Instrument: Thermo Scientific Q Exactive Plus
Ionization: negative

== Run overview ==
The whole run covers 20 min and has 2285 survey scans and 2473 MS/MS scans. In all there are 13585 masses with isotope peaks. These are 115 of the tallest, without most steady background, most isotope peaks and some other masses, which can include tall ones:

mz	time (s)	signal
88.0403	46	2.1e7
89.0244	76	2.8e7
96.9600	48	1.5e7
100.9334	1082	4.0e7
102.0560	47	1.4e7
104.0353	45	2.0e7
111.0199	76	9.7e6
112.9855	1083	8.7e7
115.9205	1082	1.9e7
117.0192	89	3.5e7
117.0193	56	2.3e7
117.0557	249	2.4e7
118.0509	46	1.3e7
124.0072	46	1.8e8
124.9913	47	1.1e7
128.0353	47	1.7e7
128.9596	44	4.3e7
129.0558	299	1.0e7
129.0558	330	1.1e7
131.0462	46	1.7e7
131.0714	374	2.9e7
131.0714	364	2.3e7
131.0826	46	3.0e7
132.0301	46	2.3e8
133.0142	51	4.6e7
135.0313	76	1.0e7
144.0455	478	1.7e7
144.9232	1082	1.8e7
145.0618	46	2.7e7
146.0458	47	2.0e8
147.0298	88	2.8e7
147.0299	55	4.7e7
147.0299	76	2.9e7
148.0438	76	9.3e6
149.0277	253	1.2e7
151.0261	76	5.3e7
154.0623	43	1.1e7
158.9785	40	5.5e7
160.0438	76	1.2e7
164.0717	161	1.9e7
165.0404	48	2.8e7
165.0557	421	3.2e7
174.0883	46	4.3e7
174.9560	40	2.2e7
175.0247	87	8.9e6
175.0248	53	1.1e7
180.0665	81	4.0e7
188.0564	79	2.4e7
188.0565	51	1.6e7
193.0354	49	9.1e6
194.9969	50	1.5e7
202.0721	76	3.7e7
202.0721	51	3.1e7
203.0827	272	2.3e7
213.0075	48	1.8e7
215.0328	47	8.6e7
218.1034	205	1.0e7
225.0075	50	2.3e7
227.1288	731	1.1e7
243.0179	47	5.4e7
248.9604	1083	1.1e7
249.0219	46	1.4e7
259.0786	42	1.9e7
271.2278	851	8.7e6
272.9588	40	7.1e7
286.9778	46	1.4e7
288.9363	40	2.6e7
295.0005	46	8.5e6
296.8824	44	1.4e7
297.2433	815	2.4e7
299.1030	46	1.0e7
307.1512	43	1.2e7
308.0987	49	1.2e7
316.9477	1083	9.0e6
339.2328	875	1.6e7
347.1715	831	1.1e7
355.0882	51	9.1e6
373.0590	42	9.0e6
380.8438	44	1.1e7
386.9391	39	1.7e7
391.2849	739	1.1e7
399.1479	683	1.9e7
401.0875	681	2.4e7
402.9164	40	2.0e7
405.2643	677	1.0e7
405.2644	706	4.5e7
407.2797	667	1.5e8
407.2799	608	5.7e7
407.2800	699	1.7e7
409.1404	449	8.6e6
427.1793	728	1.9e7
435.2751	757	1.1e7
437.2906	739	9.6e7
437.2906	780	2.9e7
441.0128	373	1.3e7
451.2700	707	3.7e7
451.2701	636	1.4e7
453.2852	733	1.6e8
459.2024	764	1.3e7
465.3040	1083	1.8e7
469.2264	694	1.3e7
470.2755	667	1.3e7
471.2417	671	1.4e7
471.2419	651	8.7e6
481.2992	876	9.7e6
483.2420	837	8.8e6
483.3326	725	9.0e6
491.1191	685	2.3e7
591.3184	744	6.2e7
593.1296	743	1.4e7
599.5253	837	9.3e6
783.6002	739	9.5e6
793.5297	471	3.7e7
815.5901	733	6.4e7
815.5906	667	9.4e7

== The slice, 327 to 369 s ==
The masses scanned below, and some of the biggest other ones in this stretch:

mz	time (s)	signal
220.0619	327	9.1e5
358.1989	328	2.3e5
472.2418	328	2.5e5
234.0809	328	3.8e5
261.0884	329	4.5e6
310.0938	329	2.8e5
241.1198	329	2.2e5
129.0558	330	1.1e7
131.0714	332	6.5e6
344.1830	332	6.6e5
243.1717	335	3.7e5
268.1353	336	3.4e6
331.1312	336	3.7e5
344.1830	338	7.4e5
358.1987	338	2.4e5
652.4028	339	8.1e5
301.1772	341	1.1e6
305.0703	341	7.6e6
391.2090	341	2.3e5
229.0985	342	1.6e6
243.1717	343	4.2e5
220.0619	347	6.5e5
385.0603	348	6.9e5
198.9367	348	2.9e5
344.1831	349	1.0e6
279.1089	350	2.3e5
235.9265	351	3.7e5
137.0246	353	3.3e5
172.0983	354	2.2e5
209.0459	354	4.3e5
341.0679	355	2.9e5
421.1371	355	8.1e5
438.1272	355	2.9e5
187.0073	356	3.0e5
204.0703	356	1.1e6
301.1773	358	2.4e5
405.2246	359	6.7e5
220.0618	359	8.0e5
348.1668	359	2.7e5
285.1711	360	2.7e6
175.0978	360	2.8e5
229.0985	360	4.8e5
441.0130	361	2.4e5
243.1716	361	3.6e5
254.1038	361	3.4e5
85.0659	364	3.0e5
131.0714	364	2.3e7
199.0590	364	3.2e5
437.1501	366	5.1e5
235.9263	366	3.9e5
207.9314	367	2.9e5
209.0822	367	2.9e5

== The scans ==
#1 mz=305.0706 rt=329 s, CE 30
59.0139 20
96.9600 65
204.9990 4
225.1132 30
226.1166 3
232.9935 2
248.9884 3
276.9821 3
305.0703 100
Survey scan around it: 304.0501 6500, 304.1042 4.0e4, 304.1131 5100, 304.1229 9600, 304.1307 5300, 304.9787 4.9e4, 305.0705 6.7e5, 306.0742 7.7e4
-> Ion C12H17O7S-, likely [M-H]- of C12H18O7S; structure open.
Assigned peaks:
- 305.0703: C12H17O7S- (precursor)
- 225.1132: C12H17O4- (loss of SO3)
- 96.9600: HO4S-
- 59.0139: C2H3O2-
Structure candidates for C12H18O7S [M-H]-, most likely first:
- Sulfo jasmonate, O=C(O)CC1CCC(=O)C1CC=CCCOS(=O)(=O)O: 12%
- CC(C=CCC1C(=O)CCC1CC(=O)O)OS(=O)(=O)O: 5%
- none of these: 83%

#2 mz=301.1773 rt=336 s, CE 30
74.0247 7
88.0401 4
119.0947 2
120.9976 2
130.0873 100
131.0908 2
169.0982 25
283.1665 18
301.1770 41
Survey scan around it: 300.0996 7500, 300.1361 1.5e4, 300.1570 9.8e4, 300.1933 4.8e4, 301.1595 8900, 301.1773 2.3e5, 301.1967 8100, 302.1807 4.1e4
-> Ion C14H25N2O5-, likely [M-H]- of C14H26N2O5; structure open.
Assigned peaks:
- 301.1770: C14H25N2O5- (precursor)
- 283.1665: C14H23N2O4- (loss of H2O)
- 169.0982: C8H13N2O2- (loss of C6H12O3)
- 130.0873: C6H12NO2- (loss of C8H13NO3)
- 88.0401: C3H6NO2-
- 74.0247: C2H4NO2-

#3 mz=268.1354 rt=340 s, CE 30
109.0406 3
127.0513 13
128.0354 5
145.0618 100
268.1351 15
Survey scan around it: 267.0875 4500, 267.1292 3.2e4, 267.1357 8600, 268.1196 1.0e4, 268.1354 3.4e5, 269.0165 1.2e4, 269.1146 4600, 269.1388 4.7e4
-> No confident formula. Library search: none.

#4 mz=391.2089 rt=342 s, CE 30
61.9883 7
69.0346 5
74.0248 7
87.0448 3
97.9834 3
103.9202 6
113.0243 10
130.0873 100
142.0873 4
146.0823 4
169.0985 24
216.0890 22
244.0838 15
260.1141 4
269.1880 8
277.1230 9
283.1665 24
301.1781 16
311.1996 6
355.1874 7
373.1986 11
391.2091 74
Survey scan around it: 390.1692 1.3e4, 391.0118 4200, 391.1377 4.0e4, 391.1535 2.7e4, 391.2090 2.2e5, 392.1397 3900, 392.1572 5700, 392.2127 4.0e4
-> Ion C17H31N2O8-, likely [M-H]- of C17H32N2O8; structure open. Class: Carboxylic acids and derivatives.
Assigned peaks:
- 391.2091: C17H31N2O8- (precursor)
- 373.1986: C17H29N2O7- (loss of H2O)
- 355.1874: C17H27N2O6- (loss of 2 H2O)
- 283.1665: C14H23N2O4- (loss of C3H8O4)
- 169.0985: C8H13N2O2-
- 146.0823: C6H12NO3-
- 130.0873: C6H12NO2-
- 113.0243: C5H5O3-
- 74.0248: C2H4NO2-
- 69.0346: C4H5O-
Structure candidates for C17H32N2O8 [M-H]-, most likely first:
- CC(C)CC(NC(=O)C(NC1(CO)OC(CO)C(O)C1O)C(C)C)C(=O)O: 7%
- CCC(C)C(NC1(CO)OCC(O)C(O)C1O)C(=O)NC(C(=O)O)C(C)C: 4%
- none of these: 89%

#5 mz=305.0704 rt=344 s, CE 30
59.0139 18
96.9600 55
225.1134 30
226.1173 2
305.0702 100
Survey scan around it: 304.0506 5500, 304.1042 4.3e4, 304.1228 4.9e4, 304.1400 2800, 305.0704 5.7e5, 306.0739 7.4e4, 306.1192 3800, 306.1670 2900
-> Ion C12H17O7S-, likely [M-H]- of C12H18O7S; structure open.
Assigned peaks:
- 305.0702: C12H17O7S- (precursor)
- 225.1134: C12H17O4- (loss of SO3)
- 96.9600: HO4S-
- 59.0139: C2H3O2-

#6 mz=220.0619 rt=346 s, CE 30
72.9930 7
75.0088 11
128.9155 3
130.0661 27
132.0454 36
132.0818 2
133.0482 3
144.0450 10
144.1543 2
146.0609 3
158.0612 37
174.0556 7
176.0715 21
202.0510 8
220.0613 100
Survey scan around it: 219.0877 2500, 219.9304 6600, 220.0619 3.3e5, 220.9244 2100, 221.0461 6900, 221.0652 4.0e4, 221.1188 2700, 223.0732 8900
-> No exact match. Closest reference: Indolelactic acid, O=C(O)C(O)Cc1c[nH]c2ccccc12 ([M-H]- 204.0666), shifted by +15.9949 (+O). (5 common, 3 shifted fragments) That gives C11H11NO4 ([M-H]-). Treat the relationship as a lead only.
Assigned peaks:
- 220.0613: C11H10NO4- (precursor)
- 202.0510: C11H8NO3- (loss of H2O)
- 174.0556: C10H8NO2- (loss of CH2O2)
- 158.0612: C10H8NO- (loss of CH2O3)
- 146.0609: C9H8NO- (loss of C2H2O3)
- 144.0450: C9H6NO- (loss of C2H4O3)
- 132.0454: C8H6NO- (loss of C3H4O3)
- 130.0661: C9H8N- (loss of C2H2O4)
- 75.0088: C2H3O3- (loss of C9H7NO)
- 72.9930: C2HO3- (loss of C9H9NO)

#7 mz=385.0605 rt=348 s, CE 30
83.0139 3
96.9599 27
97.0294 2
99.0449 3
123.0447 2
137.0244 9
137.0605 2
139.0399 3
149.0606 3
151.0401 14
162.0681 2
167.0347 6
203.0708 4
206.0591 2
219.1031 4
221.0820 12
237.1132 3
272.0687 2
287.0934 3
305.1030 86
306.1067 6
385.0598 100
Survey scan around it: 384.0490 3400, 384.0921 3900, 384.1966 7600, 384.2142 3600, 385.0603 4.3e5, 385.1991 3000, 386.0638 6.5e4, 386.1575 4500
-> Ion C16H17O9S-, likely [M-H]- of C16H18O9S; structure open.
Assigned peaks:
- 385.0598: C16H17O9S- (precursor)
- 305.1030: C16H17O6- (loss of SO3)
- 221.0820: C12H13O4- (loss of C4H4O5S)
- 219.1031: C13H15O3- (loss of C3H2O6S)
- 203.0708: C12H11O3- (loss of C4H6O6S)
- 167.0347: C8H7O4-
- 151.0401: C8H7O3-
- 137.0244: C7H5O3-
- 96.9599: HO4S-

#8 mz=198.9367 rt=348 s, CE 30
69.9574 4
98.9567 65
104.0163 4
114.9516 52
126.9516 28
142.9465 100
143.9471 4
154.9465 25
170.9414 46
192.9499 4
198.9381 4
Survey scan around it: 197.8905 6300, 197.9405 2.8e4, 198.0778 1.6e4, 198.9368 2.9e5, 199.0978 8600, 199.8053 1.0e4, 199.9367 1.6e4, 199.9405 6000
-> Likely inorganic or metal-containing ion.

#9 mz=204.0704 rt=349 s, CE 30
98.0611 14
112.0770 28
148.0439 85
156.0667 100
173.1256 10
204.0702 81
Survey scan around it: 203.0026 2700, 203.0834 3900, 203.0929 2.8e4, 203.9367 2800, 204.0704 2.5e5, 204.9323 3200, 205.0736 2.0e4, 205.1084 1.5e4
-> Ion formula C8H14NO3S-; adduct and structure open. Class: Carboxylic acids and derivatives.
Assigned peaks:
- 204.0702: C8H14NO3S- (precursor)
- 156.0667: C7H10NO3- (loss of CH4S)
- 148.0439: C5H10NO2S- (loss of C3H4O)
- 112.0770: C6H10NO- (loss of C2H4O2S)
- 98.0611: C5H8NO- (loss of C3H6O2S)

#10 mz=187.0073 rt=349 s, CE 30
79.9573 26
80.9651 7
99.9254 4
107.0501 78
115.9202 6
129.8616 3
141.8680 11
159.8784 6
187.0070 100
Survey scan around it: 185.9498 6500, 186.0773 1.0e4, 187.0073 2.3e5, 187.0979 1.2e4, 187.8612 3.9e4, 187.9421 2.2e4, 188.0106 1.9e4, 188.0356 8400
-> Likely p-Cresol sulfate, Cc1ccc(OS(=O)(=O)O)cc1 (C7H8O4S, [M-H]-). Class: Organic sulfuric acids and derivatives.
Assigned peaks:
- 187.0070: C7H7O4S- (precursor)
- 107.0501: C7H7O- (*Oc1ccc(C)cc1)
- 80.9651: HO3S- (loss of C7H6O)
Structure candidates for C7H8O4S [M-H]-, most likely first:
- p-Cresol sulfate, Cc1ccc(OS(=O)(=O)O)cc1: 72%
- o-cresol sulfate, Cc1ccccc1OS(=O)(=O)O: 5%
- none of these: 23%

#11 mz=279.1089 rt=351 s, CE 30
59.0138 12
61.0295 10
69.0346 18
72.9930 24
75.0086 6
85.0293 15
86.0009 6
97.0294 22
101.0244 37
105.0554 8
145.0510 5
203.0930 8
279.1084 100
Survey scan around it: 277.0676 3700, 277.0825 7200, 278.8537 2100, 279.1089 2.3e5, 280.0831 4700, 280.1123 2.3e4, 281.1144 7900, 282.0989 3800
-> Ion formula C11H19O8-; adduct and structure open.
Assigned peaks:
- 279.1084: C11H19O8- (precursor)
- 203.0930: C9H15O5- (loss of C2H4O3)
- 145.0510: C6H9O4- (loss of C5H10O4)
- 105.0554: C4H9O3- (loss of C7H10O5)
- 101.0244: C4H5O3- (loss of C7H14O5)
- 97.0294: C5H5O2- (loss of C6H14O6)
- 85.0293: C4H5O2- (loss of C7H14O6)
- 75.0086: C2H3O3-
- 72.9930: C2HO3-
- 69.0346: C4H5O-
- 61.0295: C2H5O2-
- 59.0138: C2H3O2-

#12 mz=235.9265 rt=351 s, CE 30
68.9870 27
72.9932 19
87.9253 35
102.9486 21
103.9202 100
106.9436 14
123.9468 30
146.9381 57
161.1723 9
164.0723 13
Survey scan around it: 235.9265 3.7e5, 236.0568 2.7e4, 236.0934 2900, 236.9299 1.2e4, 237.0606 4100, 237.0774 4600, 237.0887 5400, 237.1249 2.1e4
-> Likely inorganic or metal-containing ion.

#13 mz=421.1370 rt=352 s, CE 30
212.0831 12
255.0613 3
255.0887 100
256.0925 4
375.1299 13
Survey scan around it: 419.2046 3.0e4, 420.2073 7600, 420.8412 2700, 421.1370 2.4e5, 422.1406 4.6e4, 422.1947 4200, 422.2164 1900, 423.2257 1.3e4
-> Ion formula C18H21N4O8-; adduct and structure open. Class: Pteridines and derivatives.
Assigned peaks:
- 375.1299: C17H19N4O6- (loss of CH2O2)
- 255.0887: C13H11N4O2- (loss of C5H10O6)
- 212.0831: C12H10N3O-

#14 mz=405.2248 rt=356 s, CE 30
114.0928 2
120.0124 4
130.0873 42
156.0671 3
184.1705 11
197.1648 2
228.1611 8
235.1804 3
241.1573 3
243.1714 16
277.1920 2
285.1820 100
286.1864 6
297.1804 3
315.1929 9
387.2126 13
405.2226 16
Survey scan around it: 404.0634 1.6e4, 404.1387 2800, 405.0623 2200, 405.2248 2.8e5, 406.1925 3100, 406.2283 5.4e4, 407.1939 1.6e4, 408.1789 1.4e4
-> Ion C18H33N2O8-, likely [M-H]- of C18H34N2O8; structure open.
Assigned peaks:
- 405.2226: C18H33N2O8- (precursor)
- 387.2126: C18H31N2O7- (loss of H2O)
- 315.1929: C15H27N2O5- (loss of C3H6O3)
- 285.1820: C14H25N2O4- (loss of C4H8O4)
- 243.1714: C12H23N2O3- (loss of C6H10O5)
- 228.1611: C12H22NO3- (loss of C6H11NO5)
- 184.1705: C11H22NO-
- 130.0873: C6H12NO2-

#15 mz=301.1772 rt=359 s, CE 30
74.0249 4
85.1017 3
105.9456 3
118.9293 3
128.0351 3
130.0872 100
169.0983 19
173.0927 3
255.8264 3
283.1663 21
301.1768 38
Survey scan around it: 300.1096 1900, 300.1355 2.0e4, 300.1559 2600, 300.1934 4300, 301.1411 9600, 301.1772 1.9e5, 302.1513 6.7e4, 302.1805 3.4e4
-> Ion C14H25N2O5-, likely [M-H]- of C14H26N2O5; structure open. Class: Carboxylic acids and derivatives.
Assigned peaks:
- 301.1768: C14H25N2O5- (precursor)
- 283.1663: C14H23N2O4- (loss of H2O)
- 169.0983: C8H13N2O2- (loss of C6H12O3)
- 130.0872: C6H12NO2- (loss of C8H13NO3)
- 74.0249: C2H4NO2-

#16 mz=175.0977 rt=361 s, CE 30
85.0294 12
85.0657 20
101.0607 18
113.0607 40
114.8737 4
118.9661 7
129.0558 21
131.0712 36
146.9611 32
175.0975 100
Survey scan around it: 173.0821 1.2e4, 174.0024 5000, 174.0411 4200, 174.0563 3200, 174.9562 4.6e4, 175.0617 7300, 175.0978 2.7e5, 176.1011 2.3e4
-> Ion formula C8H15O4-; adduct and structure open.
Assigned peaks:
- 175.0975: C8H15O4- (precursor)
- 131.0712: C6H11O3- (loss of C2H4O)
- 129.0558: C6H9O3- (loss of C2H6O)
- 113.0607: C6H9O2- (loss of C2H6O2)
- 101.0607: C5H9O2- (loss of C3H6O2)
- 85.0657: C5H9O- (loss of C3H6O3)
- 85.0294: C4H5O2- (loss of C4H10O2)

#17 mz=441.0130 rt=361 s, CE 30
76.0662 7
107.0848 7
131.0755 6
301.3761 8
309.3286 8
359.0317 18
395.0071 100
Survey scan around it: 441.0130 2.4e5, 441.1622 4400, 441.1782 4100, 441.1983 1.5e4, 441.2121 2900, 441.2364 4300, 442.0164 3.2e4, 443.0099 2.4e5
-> Best ion formula, uncertain: C13H20Cl3O10-. Class: Organooxygen compounds.
Assigned peaks:
- 395.0071: C12H18Cl3O8- (loss of CH2O2)

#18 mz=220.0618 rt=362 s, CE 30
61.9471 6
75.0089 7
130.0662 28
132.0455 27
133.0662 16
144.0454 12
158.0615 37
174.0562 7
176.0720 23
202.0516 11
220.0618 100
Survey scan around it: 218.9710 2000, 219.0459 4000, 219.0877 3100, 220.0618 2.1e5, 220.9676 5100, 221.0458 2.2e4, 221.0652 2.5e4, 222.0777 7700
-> Ion formula C11H10NO4-; adduct and structure open.
Assigned peaks:
- 220.0618: C11H10NO4- (precursor)
- 202.0516: C11H8NO3- (loss of H2O)
- 176.0720: C10H10NO2- (loss of CO2)
- 174.0562: C10H8NO2- (loss of CH2O2)
- 158.0615: C10H8NO- (loss of CH2O3)
- 144.0454: C9H6NO- (loss of C2H4O3)
- 133.0662: C9H9O- (loss of C2HNO3)
- 132.0455: C8H6NO- (loss of C3H4O3)
- 130.0662: C9H8N- (loss of C2H2O4)
- 75.0089: C2H3O3- (loss of C9H7NO)

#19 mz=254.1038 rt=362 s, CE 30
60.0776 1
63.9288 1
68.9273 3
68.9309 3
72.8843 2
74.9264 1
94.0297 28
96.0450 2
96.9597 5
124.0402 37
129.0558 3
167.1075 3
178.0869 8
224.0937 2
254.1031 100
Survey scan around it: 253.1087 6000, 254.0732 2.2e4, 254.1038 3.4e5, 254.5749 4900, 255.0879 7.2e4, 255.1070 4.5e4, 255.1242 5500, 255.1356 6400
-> Ion C12H16NO5-, likely [M-H]- of C12H17NO5; structure open.
Assigned peaks:
- 254.1031: C12H16NO5- (precursor)
- 178.0869: C10H12NO2- (loss of C2H4O3)
- 167.1075: C10H15O2- (loss of C2HNO3)
- 129.0558: C6H9O3- (loss of C6H7NO2)
- 124.0402: C6H6NO2- (loss of C6H10O3)
- 96.0450: C5H6NO- (loss of C7H10O4)
- 94.0297: C5H4NO- (loss of C7H12O4)
Structure candidates for C12H17NO5 [M-H]-, most likely first:
- O=Cc1ccc(CO)n1CCCCC(O)C(=O)O (in silico): 12%
- none of these: 88%

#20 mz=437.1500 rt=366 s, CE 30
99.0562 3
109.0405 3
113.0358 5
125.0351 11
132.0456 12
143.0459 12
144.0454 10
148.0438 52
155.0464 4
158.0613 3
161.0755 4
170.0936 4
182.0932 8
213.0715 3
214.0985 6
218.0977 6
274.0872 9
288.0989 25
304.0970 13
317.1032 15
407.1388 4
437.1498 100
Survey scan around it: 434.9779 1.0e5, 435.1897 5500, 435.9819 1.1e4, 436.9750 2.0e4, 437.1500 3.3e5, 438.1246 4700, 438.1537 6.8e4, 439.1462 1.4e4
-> Ion formula C19H25N4O6S-; adduct and structure open. Class: Polypeptides.
Assigned peaks:
- 437.1498: C19H25N4O6S- (precursor)
- 407.1388: C18H23N4O5S- (loss of CH2O)
- 304.0970: C11H18N3O5S- (loss of C8H7NO)
- 288.0989: C14H14N3O4- (loss of C5H11NO2S)
- 218.0977: C16H12N-
- 214.0985: C12H12N3O-
- 213.0715: C17H9-
- 182.0932: C8H12N3O2-
- 170.0936: C7H12N3O2-
- 161.0755: C6H13N2OS-
- 158.0613: C10H8NO-
- 155.0464: C6H7N2O3-
- 148.0438: C5H10NO2S-
- 144.0454: C9H6NO-
- 143.0459: C5H7N2O3-
- 132.0456: C8H6NO-
- 125.0351: C5H5N2O2-
- 113.0358: C4H5N2O2-
- 109.0405: C5H5N2O-
- 99.0562: C4H7N2O-

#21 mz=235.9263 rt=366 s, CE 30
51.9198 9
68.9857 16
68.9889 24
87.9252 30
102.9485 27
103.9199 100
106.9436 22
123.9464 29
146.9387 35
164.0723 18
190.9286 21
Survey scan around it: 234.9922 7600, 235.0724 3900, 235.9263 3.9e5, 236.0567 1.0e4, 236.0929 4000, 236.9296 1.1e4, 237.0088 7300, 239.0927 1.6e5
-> Likely inorganic or metal-containing ion.

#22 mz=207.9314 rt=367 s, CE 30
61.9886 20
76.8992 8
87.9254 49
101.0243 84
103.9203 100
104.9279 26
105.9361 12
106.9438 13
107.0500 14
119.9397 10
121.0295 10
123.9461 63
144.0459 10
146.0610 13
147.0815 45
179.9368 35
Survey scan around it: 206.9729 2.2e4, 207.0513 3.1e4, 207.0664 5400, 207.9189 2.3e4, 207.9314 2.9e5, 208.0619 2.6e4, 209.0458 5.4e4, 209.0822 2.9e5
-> Likely inorganic or metal-containing ion.

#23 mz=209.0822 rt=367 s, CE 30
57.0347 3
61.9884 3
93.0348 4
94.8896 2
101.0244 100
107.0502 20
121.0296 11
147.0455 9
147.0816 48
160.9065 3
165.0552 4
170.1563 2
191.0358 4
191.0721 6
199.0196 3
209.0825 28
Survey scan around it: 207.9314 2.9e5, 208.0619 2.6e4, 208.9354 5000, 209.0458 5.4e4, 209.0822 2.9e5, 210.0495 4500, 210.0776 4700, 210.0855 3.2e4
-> Ion formula C11H13O4-; adduct and structure open.
Assigned peaks:
- 209.0825: C11H13O4- (precursor)
- 191.0721: C11H11O3- (loss of H2O)
- 147.0816: C10H11O- (loss of CH2O3)
- 147.0455: C9H7O2- (loss of C2H6O2)
- 121.0296: C7H5O2- (loss of C4H8O2)
- 107.0502: C7H7O- (loss of C4H6O3)
- 101.0244: C4H5O3- (loss of C7H8O)
- 93.0348: C6H5O- (loss of C5H8O3)

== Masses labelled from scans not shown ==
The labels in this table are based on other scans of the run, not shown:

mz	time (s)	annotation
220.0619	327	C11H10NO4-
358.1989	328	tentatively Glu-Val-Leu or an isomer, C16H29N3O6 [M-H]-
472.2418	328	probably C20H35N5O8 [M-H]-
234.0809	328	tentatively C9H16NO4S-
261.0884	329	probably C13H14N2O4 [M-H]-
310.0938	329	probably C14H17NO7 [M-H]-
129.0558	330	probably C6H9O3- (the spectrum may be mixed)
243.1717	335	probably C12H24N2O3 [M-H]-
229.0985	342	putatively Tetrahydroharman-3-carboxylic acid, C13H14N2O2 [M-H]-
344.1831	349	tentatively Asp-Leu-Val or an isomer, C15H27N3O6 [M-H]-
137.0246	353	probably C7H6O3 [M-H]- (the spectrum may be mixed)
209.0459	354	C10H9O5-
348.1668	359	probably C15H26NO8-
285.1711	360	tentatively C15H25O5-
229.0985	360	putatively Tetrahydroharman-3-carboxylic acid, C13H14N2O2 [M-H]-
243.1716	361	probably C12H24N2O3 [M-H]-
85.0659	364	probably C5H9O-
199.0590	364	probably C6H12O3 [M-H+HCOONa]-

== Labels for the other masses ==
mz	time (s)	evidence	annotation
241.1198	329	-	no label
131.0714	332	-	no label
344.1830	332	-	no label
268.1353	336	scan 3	no label
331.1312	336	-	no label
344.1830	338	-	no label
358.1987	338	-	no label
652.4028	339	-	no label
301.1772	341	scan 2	probably C14H26N2O5 [M-H]-
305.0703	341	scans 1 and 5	probably C12H18O7S [M-H]-
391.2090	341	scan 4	probably C17H32N2O8 [M-H]-
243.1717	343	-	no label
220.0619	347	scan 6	probably C11H11NO4 [M-H]-
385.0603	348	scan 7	probably C16H18O9S [M-H]-
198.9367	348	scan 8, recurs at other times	probably an inorganic or metal-containing ion (perhaps background, or a peak's tail)
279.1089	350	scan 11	C11H19O8-
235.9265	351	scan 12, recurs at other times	probably an inorganic or metal-containing ion (perhaps background, or a peak's tail)
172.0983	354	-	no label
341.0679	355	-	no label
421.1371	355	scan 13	C18H21N4O8-
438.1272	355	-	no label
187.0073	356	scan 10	likely p-Cresol sulfate, C7H8O4S [M-H]-
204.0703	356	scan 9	C8H14NO3S-
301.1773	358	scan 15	probably C14H26N2O5 [M-H]-
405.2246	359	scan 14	probably C18H34N2O8 [M-H]-
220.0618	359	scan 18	C11H10NO4-
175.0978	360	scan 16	C8H15O4-
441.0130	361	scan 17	tentatively C13H20Cl3O10-
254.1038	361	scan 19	probably C12H17NO5 [M-H]-
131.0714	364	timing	probably [M-H]- of the molecule that gives 199.0590 (C6H12O3)
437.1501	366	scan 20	C19H25N4O6S-
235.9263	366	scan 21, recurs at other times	probably an inorganic or metal-containing ion (perhaps background, or a peak's tail)
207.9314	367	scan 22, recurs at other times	probably an inorganic or metal-containing ion (perhaps background, or a peak's tail)
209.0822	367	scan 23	C11H13O4-

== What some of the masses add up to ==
- At 364 s, 2 masses probably come from one molecule, C6H12O3: 199.0590 [M-H+HCOONa]- and 131.0714 [M-H]-.